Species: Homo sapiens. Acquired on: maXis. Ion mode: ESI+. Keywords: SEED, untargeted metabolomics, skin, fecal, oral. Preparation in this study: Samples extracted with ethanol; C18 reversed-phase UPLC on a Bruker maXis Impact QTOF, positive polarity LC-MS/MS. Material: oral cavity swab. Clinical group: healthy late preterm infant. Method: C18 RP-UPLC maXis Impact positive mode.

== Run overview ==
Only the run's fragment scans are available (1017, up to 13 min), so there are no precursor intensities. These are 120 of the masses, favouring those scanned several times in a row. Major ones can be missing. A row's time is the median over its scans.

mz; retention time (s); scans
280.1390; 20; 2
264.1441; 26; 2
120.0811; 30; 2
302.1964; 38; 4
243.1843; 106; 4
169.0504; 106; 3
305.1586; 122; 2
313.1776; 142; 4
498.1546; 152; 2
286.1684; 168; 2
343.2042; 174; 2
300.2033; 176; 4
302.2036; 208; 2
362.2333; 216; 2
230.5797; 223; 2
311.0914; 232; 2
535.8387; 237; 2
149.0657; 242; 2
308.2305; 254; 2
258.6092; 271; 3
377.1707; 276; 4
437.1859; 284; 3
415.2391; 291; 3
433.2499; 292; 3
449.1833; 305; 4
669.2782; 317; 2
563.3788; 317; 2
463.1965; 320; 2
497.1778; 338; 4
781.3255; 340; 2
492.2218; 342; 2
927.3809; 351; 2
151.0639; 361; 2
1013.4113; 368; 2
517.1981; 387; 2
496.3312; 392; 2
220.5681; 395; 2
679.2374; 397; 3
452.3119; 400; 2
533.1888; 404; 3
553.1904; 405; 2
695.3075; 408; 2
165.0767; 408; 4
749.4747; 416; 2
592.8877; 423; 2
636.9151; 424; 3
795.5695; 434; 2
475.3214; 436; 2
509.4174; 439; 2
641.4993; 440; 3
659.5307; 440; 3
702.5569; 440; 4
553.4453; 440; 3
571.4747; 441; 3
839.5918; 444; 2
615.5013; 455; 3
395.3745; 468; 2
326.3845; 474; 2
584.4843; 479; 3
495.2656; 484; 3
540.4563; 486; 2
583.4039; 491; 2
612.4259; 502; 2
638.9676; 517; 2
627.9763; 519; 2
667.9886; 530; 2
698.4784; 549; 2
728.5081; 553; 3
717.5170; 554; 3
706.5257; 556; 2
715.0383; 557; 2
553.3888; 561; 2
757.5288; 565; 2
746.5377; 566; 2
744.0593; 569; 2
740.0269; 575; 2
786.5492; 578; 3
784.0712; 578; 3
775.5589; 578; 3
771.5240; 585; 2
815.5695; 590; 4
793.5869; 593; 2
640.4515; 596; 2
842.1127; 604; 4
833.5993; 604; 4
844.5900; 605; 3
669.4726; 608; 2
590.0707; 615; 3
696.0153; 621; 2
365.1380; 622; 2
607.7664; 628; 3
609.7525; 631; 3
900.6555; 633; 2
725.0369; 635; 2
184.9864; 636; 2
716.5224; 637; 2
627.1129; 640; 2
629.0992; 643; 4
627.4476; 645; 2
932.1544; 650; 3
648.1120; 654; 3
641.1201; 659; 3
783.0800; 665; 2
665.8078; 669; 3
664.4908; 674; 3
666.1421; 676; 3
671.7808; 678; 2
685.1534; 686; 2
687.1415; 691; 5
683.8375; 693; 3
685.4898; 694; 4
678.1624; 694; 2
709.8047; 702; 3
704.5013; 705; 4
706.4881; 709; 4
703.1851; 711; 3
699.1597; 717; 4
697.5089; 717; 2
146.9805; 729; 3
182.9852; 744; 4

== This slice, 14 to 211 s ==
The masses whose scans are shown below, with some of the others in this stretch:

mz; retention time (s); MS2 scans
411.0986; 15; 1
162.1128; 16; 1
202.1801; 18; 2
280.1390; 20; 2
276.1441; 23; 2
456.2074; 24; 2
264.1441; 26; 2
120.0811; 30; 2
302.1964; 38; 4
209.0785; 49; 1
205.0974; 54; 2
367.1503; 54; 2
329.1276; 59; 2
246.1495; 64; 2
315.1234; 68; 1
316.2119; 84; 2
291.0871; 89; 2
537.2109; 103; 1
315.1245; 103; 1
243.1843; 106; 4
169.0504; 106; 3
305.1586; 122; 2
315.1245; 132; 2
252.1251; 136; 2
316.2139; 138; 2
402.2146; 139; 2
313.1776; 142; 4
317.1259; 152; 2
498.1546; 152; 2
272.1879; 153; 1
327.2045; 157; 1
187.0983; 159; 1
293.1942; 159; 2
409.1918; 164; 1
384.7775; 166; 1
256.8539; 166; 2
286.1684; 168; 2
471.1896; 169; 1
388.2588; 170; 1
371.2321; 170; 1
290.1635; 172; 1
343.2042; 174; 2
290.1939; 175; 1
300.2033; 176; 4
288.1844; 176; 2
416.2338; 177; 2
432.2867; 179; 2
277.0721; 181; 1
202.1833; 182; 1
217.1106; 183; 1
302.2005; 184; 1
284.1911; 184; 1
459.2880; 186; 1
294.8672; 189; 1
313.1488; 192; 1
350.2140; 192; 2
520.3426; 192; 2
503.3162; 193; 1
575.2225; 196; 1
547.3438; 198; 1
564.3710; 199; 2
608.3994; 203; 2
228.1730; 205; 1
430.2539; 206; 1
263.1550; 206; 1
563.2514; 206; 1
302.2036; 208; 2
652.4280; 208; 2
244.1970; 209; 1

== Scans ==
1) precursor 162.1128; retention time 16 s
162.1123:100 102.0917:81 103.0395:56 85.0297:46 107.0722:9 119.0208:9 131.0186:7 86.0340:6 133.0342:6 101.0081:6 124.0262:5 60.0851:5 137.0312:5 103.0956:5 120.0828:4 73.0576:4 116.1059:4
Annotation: Composition C7H16NO3+; not identified further. (p = 1.00). Class: Organonitrogen compounds.
Peak formulas, by exact mass: m/z 162.1123 precursor | m/z 116.1059 C6H14NO+ (loss of CH2O2) | m/z 107.0722 C4H11O3+ (loss of C3H5N) | m/z 103.0395 C4H7O3+ (loss of C3H9N) | m/z 102.0917 C5H12NO+ (loss of C2H4O2) | m/z 85.0297 C4H5O2+

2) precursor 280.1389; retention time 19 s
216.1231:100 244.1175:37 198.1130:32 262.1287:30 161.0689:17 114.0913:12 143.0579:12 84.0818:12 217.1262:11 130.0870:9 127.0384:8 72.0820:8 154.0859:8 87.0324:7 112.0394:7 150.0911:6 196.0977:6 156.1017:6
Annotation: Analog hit: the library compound | CC(C)(C)C(N)C(=O)OCC(=O)C(O)C(O)C(O)CO | [M+H]+ | delta -14.0157 | -CH2. Likely C11H21NO7, observed as [M+H]+. Treat the relationship as a lead only.
Peak formulas, by exact mass: m/z 262.1287 C11H20NO6+ (loss of H2O) | m/z 244.1175 C11H18NO5+ (loss of 2 H2O) | m/z 216.1231 C10H18NO4+ (loss of CH2O2 + H2O) | m/z 198.1130 C10H16NO3+ | m/z 196.0977 C10H14NO3+ | m/z 156.1017 C8H14NO2+ | m/z 154.0859 C8H12NO2+ | m/z 150.0911 C9H12NO+ | m/z 130.0870 C6H12NO2+ | m/z 114.0913 C6H12NO+ | m/z 84.0818 C5H10N+ | m/z 72.0820 C4H10N+

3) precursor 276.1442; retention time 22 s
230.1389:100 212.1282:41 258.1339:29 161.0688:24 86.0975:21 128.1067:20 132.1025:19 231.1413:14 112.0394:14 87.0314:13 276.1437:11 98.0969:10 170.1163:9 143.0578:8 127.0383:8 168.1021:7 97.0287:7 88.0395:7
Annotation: Composition C12H22NO6+; not identified further. (p = 1.00). Class: Carboxylic acids and derivatives.
Peak formulas, by exact mass: m/z 276.1437 precursor | m/z 258.1339 C12H20NO5+ (loss of H2O) | m/z 230.1389 C11H20NO4+ (loss of CH2O2) | m/z 212.1282 C11H18NO3+ (loss of CH2O2 + H2O) | m/z 168.1021 C9H14NO2+ | m/z 132.1025 C6H14NO2+ | m/z 128.1067 C7H14NO+ | m/z 127.0383 C6H7O3+ | m/z 112.0394 C5H6NO2+ | m/z 98.0969 C6H12N+ | m/z 97.0287 C5H5O2+ | m/z 88.0395 C3H6NO2+ | m/z 86.0975 C5H12N+

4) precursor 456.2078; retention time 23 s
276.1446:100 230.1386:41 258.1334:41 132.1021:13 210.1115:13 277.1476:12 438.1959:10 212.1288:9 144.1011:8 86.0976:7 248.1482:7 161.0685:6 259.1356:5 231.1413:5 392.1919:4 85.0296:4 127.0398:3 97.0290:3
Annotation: C18H34NO12+; most likely C18H33NO12 as [M+H]+. No structure assigned. (p = 0.98).
Candidates for C18H33NO12 [M+H]+, with the chance of each: CC(C)CC(NCC1(O)OCC(O)C(OC2OC(CO)C(O)C(O)C2O)C1O)C(=O)O: 0.23 | CC(C)CC(NCC1(O)OC(CO)C(OC2OC(CO)C(O)C(O)C2O)C1O)C(=O)O: 0.13 | none of these: 0.64
Peak formulas, by exact mass: m/z 438.1959 C18H32NO11+ (loss of H2O) | m/z 392.1919 C17H30NO9+ (loss of CH2O2 + H2O) | m/z 276.1446 C12H22NO6+ | m/z 258.1334 C12H20NO5+ | m/z 248.1482 C11H22NO5+ | m/z 230.1386 C11H20NO4+ | m/z 212.1288 C11H18NO3+ | m/z 144.1011 C7H14NO2+ | m/z 132.1021 C6H14NO2+ | m/z 86.0976 C5H12N+ | m/z 85.0296 C4H5O2+

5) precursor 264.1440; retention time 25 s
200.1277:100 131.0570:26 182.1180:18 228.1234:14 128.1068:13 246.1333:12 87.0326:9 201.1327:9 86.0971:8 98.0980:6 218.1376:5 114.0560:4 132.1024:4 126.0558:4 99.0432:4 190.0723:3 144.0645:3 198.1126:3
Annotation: C11H22NO6+; most likely C11H21NO6 as [M+H]+. No structure assigned. (p = 0.98). Class: Carboxylic acids and derivatives.
Candidates for C11H21NO6 [M+H]+, with the chance of each: CC(C)CC(NCC(=O)C(O)C(O)CO)C(=O)O: 0.19 | CC(C)CC(NCC1(O)OCC(O)C1O)C(=O)O (in silico): 0.16 | none of these: 0.65
Peak formulas, by exact mass: m/z 246.1333 C11H20NO5+ (loss of H2O) | m/z 228.1234 C11H18NO4+ (loss of 2 H2O) | m/z 218.1376 C10H20NO4+ (loss of CH2O2) | m/z 200.1277 C10H18NO3+ (loss of CH2O2 + H2O) | m/z 182.1180 C10H16NO2+ | m/z 128.1068 C7H14NO+ | m/z 114.0560 C5H8NO2+ | m/z 98.0980 C6H12N+ | m/z 86.0971 C5H12N+

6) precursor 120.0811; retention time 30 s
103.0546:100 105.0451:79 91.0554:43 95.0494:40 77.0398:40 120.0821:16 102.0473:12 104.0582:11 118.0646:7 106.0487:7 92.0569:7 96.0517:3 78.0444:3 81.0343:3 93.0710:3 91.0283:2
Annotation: Composition C8H10N+; not identified further. (p = 1.00).
Peak formulas, by exact mass: m/z 120.0821 precursor | m/z 103.0546 C8H7+ (loss of NH3) | m/z 91.0554 C7H7+ (loss of CH3N) | m/z 77.0398 C6H5+ (loss of C2H5N)

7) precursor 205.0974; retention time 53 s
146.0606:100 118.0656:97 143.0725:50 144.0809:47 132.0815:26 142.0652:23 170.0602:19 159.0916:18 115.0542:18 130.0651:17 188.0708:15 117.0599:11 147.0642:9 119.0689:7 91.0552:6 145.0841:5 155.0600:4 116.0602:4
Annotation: Putatively Tryptophan (C11H12N2O2, [M+H]+): NC(Cc1c[nH]c2ccccc12)C(=O)O.
Peak formulas, by exact mass: m/z 188.0708 C11H10NO2+ (loss of NH3) | m/z 170.0602 C11H8NO+ (loss of H2O + NH3) | m/z 159.0916 C10H11N2+ tryptophan immonium | m/z 146.0606 C9H8NO+ (loss of C2H5NO) | m/z 144.0809 C10H10N+ (loss of CH3NO2) | m/z 142.0652 C10H8N+ (loss of CH5NO2) | m/z 132.0815 C9H10N+ from *Cc1c[nH]c2ccccc12 | m/z 130.0651 C9H8N+ indolylmethyl (quinolinium) | m/z 118.0656 C8H8N+ from *c1c[nH]c2ccccc12 | m/z 115.0542 C9H7+ (loss of C2H6N2O2) | m/z 91.0552 C7H7+

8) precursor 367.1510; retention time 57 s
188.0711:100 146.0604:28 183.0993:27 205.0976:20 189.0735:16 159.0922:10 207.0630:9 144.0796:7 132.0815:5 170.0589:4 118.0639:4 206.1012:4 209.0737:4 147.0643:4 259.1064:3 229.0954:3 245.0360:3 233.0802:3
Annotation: C17H23N2O7+; most likely C17H22N2O7 as [M+H]+. No structure assigned. (p = 0.95).
Peak formulas, by exact mass: m/z 207.0630 C6H11N2O6+ | m/z 205.0976 C11H13N2O2+ | m/z 188.0711 C11H10NO2+ | m/z 183.0993 C5H15N2O5+ | m/z 159.0922 C10H11N2+ | m/z 146.0604 C9H8NO+ | m/z 132.0815 C9H10N+

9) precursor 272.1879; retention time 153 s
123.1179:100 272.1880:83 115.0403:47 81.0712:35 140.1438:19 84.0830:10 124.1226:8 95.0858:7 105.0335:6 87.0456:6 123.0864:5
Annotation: Tentatively COC(=O)CCC(=O)OC1CC(C)(C)NC(C)(C)C1 or a related isomer (C14H25NO4, [M+H]+). (p = 0.51).
Candidates for C14H25NO4 [M+H]+, with the chance of each: COC(=O)CCC(=O)OC1CC(C)(C)NC(C)(C)C1: 0.38 | CC1(C)CC(OC(=O)CCCC(=O)O)CC(C)(C)N1: 0.37 | none of these: 0.25
Peak formulas, by exact mass: m/z 272.1880 precursor | m/z 140.1438 C9H18N+ | m/z 123.1179 C9H15+ | m/z 115.0403 C5H7O3+ | m/z 105.0335 C7H5O+ | m/z 95.0858 C7H11+ | m/z 87.0456 C4H7O2+ | m/z 84.0830 C5H10N+ | m/z 81.0712 C6H9+

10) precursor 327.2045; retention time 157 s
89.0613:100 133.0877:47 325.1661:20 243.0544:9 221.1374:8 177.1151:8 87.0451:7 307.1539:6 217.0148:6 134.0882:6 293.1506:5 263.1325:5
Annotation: [M+H]+ of C14H30O8, probably heptaethylene glycol, OCCOCCOCCOCCOCCOCCOCCO. (p = 0.83). Class: Organooxygen compounds. This scan alone may not settle the call.
Candidates for C14H30O8 [M+H]+, with the chance of each: heptaethylene glycol, OCCOCCOCCOCCOCCOCCOCCO: 0.83 | none of these: 0.17
Peak formulas, by exact mass: m/z 221.1374 C10H21O5+ from *CCOCCOCCOCCOCCO | m/z 177.1151 C8H17O4+ from *CCOCCOCCOCCO | m/z 133.0877 C6H13O3+ from *CCOCCOCCO | m/z 89.0613 C4H9O2+ from *CCOCCO | m/z 87.0451 C4H7O2+

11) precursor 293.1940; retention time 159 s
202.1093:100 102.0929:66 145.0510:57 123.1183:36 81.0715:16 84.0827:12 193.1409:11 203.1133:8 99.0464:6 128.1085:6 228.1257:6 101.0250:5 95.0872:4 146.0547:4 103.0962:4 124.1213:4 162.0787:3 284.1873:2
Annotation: Small ions: 123.1183 C9H15+, 84.0827 C5H10N+, 81.0715 C6H9+.

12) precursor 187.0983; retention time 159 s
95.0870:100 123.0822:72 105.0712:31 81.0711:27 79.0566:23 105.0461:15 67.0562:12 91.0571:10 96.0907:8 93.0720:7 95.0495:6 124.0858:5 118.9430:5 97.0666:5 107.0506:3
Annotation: C9H15O4+; most likely C9H14O4 as [M+H]+. No structure assigned. This scan alone may not settle the call. (p = 0.83).
Peak formulas, by exact mass: m/z 123.0822 C8H11O+ (loss of CH2O2 + H2O) | m/z 105.0712 C8H9+ | m/z 97.0666 C6H9O+ (loss of C3H6O3) | m/z 95.0870 C7H11+ (loss of C2H4O4) | m/z 95.0495 C6H7O+ (loss of C3H8O3) | m/z 93.0720 C7H9+ (loss of C2H6O4) | m/z 81.0711 C6H9+ | m/z 67.0562 C5H7+

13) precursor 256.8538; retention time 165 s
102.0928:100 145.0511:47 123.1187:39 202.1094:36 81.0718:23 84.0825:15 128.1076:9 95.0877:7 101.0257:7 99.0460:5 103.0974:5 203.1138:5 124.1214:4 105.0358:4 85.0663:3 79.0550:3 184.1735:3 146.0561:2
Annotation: No confident match or formula.

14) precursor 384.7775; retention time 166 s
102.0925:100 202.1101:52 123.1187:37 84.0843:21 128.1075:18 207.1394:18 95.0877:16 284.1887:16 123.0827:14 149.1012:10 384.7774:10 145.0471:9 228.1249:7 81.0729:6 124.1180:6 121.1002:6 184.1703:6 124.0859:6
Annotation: Small ions: 123.1187 C9H15+, 123.0827 C8H11O+, 95.0877 C7H11+.

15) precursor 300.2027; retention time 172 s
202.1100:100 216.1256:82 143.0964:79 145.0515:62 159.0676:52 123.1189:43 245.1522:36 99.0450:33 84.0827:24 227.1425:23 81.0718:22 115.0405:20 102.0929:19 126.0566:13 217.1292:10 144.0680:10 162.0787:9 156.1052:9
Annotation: Small ions: 123.1189 C9H15+, 84.0827 C5H10N+, 81.0718 C6H9+. Commonly read as 84.0827 (lysine or pipecolate immonium), though other structures fit.

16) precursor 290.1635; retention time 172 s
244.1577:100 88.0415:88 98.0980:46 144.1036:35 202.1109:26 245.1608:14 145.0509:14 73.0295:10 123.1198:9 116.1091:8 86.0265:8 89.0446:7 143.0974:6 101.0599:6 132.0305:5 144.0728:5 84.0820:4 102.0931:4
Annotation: C13H24NO6+; most likely C13H23NO6 as [M+H]+. No structure assigned. This scan alone may not settle the call. (p = 0.81).
Peak formulas, by exact mass: m/z 244.1577 C12H22NO4+ (loss of CH2O2) | m/z 145.0509 C6H9O4+ | m/z 144.1036 C7H14NO2+ | m/z 132.0305 C4H6NO4+ | m/z 116.1091 C6H14NO+ | m/z 101.0599 C5H9O2+ | m/z 98.0980 C6H12N+ | m/z 88.0415 C3H6NO2+ | m/z 84.0820 C5H10N+ | m/z 73.0295 C3H5O2+

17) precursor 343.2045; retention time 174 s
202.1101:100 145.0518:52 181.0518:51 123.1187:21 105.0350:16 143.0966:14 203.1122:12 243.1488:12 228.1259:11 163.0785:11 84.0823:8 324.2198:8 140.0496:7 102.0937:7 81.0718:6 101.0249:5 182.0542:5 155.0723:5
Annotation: Small ions: 123.1187 C9H15+, 102.0937 C5H12NO+, 84.0823 C5H10N+, 81.0718 C6H9+.

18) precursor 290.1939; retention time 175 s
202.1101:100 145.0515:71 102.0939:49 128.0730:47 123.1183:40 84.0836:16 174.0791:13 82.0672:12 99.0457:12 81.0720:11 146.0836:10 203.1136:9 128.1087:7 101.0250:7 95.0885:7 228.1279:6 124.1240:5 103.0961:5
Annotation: Small ions: 128.0730 C6H10NO2+, 123.1183 C9H15+, 82.0672 C5H8N+, 81.0720 C6H9+.

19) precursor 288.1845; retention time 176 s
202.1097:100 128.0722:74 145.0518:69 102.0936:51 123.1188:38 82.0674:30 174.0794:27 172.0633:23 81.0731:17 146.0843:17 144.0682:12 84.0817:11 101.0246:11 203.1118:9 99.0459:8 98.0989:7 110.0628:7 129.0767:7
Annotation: Likely metal adduct ion. (p = 0.52)

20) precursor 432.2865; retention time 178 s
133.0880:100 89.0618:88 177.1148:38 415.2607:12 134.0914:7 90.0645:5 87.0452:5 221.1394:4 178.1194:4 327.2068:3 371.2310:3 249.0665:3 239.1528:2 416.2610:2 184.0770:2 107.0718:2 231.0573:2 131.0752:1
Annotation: [M+NH4]+ of C18H38O10, probably Nonaethylene glycol, OCCOCCOCCOCCOCCOCCOCCOCCOCCO. (p = 0.87).
Candidates for C18H38O10 [M+NH4]+, with the chance of each: Nonaethylene glycol, OCCOCCOCCOCCOCCOCCOCCOCCOCCO: 0.87 | none of these: 0.13
Peak formulas, by exact mass: m/z 221.1394 C10H21O5+ from *CCOCCOCCOCCOCCO | m/z 177.1148 C8H17O4+ from *CCOCCOCCOCCO | m/z 133.0880 C6H13O3+ from *CCOCCOCCO | m/z 89.0618 C4H9O2+ from *CCOCCO | m/z 87.0452 C4H7O2+

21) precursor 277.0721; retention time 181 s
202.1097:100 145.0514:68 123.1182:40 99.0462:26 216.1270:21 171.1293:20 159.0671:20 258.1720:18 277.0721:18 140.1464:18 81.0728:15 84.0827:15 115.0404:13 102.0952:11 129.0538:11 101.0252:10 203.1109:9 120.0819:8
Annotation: Small ions: 123.1182 C9H15+, 99.0462 C5H7O2+, 84.0827 C5H10N+. Commonly read as 84.0827 (lysine or pipecolate immonium), though other structures fit.

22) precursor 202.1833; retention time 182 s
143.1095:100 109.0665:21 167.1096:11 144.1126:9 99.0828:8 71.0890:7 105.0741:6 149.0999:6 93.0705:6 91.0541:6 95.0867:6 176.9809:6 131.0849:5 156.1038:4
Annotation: Mass differences fit C3H9N to 143.1095. Small ions: 99.0828 C6H11O+.

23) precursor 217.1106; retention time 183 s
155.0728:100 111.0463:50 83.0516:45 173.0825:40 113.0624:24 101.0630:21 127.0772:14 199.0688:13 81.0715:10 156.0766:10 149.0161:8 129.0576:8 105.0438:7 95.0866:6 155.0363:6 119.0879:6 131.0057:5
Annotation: Small ions: 111.0463 C6H7O2+, 95.0866 C7H11+, 81.0715 C6H9+.

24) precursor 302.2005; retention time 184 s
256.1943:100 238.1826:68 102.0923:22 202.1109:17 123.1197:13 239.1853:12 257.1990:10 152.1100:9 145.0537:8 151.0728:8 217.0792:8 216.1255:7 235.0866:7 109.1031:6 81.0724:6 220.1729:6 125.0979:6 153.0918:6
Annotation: C15H28NO5+; most likely C15H27NO5 as [M+H]+. No structure assigned. (p = 0.89).
Peak formulas, by exact mass: m/z 256.1943 C14H26NO3+ (loss of CH2O2) | m/z 238.1826 C14H24NO2+ (loss of CH2O2 + H2O) | m/z 220.1729 C14H22NO+ | m/z 216.1255 C10H18NO4+ (loss of C5H10O) | m/z 153.0918 C9H13O2+ | m/z 125.0979 C8H13O+ | m/z 109.1031 C8H13+ | m/z 102.0923 C5H12NO+

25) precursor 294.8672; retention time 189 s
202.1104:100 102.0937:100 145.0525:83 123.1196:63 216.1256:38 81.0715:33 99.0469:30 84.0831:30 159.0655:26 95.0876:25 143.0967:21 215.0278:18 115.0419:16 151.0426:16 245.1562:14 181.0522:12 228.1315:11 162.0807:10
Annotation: Small ions: 81.0715 C6H9+.

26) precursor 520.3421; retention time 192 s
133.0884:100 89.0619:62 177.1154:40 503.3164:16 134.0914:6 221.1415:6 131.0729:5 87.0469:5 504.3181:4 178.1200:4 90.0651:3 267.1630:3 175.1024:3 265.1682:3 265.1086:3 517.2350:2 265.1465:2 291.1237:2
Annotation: Tentative formulas, best first: C28H46N3O6+, score 0.17. Mass differences fit NH3 to 503.3164. Small ions: 89.0619 C4H9O2+. Commonly read as 89.0619 (polyethylene glycol unit), though other structures fit.

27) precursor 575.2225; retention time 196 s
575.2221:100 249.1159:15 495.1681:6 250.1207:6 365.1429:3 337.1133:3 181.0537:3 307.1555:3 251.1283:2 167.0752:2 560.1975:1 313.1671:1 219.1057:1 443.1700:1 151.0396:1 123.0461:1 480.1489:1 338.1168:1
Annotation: C31H36NaO9+; most likely C31H36O9 as [M+Na]+. No structure assigned. This scan alone may not settle the call. (p = 0.73).
Peak formulas, by exact mass: m/z 575.2221 precursor | m/z 365.1429 C22H21O5+ | m/z 249.1159 C14H17O4+ | m/z 151.0396 C8H7O3+ | m/z 123.0461 C7H7O2+

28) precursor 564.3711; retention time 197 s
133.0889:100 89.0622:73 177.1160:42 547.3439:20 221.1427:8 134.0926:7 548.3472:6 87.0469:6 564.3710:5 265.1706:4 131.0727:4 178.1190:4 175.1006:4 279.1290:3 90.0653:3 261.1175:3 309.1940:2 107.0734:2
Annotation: Ion formula probably C28H54NO10+. The call may need more than this one scan. (p = 0.55).
Peak formulas, by exact mass: m/z 564.3710 precursor | m/z 547.3439 C28H51O10+ (loss of NH3) | m/z 131.0727 C6H11O3+

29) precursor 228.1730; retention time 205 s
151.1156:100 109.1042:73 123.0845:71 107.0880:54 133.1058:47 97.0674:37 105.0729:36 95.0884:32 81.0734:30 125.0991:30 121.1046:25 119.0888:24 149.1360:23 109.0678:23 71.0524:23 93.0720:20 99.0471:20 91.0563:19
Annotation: Small ions: 93.0720 C7H9+.

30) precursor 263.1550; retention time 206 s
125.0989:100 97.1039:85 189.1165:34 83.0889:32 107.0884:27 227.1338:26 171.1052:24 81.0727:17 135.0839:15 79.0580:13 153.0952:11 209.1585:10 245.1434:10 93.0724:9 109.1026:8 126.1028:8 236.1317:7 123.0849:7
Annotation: Mass differences fit 2 H2O to 227.1338. Small ions: 109.1026 C8H13+.

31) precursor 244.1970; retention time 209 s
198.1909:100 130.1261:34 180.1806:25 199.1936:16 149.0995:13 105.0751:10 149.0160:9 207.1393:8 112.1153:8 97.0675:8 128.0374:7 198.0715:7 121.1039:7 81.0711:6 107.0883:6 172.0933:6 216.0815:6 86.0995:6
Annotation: Mass differences fit CH2O2 to 198.1909, CH2O2 + H2O to 180.1806.

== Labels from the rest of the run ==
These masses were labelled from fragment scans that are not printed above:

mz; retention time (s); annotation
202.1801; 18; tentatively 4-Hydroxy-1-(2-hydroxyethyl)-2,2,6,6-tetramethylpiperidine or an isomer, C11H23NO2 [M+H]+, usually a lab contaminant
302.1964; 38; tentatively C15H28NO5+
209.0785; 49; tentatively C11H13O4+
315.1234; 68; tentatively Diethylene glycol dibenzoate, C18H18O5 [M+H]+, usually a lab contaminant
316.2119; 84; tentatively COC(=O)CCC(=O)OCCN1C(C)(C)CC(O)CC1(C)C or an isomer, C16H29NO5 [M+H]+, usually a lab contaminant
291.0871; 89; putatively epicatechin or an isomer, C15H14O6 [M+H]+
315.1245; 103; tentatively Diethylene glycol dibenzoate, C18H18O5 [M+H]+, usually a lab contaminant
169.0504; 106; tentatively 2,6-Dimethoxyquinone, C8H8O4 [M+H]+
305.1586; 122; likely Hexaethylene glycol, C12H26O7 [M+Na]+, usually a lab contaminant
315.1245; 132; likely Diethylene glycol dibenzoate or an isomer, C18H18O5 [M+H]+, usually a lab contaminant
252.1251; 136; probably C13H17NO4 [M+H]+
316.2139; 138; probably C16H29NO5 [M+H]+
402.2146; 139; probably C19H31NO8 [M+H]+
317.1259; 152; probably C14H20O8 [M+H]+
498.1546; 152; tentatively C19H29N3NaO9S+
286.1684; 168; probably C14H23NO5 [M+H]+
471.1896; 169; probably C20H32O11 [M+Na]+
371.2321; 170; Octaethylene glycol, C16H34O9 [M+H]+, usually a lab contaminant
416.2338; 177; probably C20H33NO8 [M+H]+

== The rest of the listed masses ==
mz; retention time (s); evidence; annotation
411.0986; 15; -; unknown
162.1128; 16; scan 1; C7H16NO3+
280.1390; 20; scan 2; probably C11H21NO7 [M+H]+
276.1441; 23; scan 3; C12H22NO6+
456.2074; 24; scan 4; probably C18H33NO12 [M+H]+
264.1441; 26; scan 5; probably C11H21NO6 [M+H]+
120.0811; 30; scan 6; C8H10N+
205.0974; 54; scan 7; putatively Tryptophan, C11H12N2O2 [M+H]+
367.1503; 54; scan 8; probably C17H22N2O7 [M+H]+
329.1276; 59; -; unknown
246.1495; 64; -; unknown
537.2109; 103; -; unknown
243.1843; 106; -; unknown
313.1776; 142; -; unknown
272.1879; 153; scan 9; tentatively COC(=O)CCC(=O)OC1CC(C)(C)NC(C)(C)C1 or an isomer, C14H25NO4 [M+H]+, usually a lab contaminant
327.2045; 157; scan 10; likely heptaethylene glycol, C14H30O8 [M+H]+, usually a lab contaminant
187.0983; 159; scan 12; probably C9H14O4 [M+H]+
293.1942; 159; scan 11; unknown
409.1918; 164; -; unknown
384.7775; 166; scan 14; unknown
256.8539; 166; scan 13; unknown
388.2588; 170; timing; probably [M+NH4]+ of the molecule that gives 371.2321 (Octaethylene glycol), usually a lab contaminant
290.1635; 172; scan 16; probably C13H23NO6 [M+H]+
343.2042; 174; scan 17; unknown
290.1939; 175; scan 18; unknown
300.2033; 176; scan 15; unknown
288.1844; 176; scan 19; probably a metal adduct ion
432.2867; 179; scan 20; likely Nonaethylene glycol, C18H38O10 [M+NH4]+, usually a lab contaminant
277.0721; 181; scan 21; unknown
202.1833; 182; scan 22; unknown
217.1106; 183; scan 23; unknown
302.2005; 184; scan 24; probably C15H27NO5 [M+H]+
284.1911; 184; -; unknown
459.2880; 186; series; probably a PEG-type polymer or detergent, in a series 44.026 Da apart in neutral mass
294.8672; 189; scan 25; unknown
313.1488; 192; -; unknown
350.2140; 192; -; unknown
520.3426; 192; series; probably a PEG-type polymer or detergent, in a series 44.026 Da apart in neutral mass
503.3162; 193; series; probably a PEG-type polymer or detergent, in a series 44.026 Da apart in neutral mass
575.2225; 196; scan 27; probably C31H36O9 [M+Na]+
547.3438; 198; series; probably a PEG-type polymer or detergent, in a series 44.026 Da apart in neutral mass
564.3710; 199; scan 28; tentatively C28H54NO10+, in a PEG-type series, so probably a contaminant
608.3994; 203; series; probably a PEG-type polymer or detergent, in a series 44.026 Da apart in neutral mass
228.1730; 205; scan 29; unknown
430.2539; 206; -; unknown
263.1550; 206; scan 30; unknown
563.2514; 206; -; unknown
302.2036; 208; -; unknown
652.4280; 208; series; probably a PEG-type polymer or detergent, in a series 44.026 Da apart in neutral mass
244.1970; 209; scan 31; unknown

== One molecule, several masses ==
- At 170 s, 2 masses probably come from one molecule, Octaethylene glycol (C16H34O9), usually a lab contaminant: 371.2321 [M+H]+ and 388.2588 [M+NH4]+.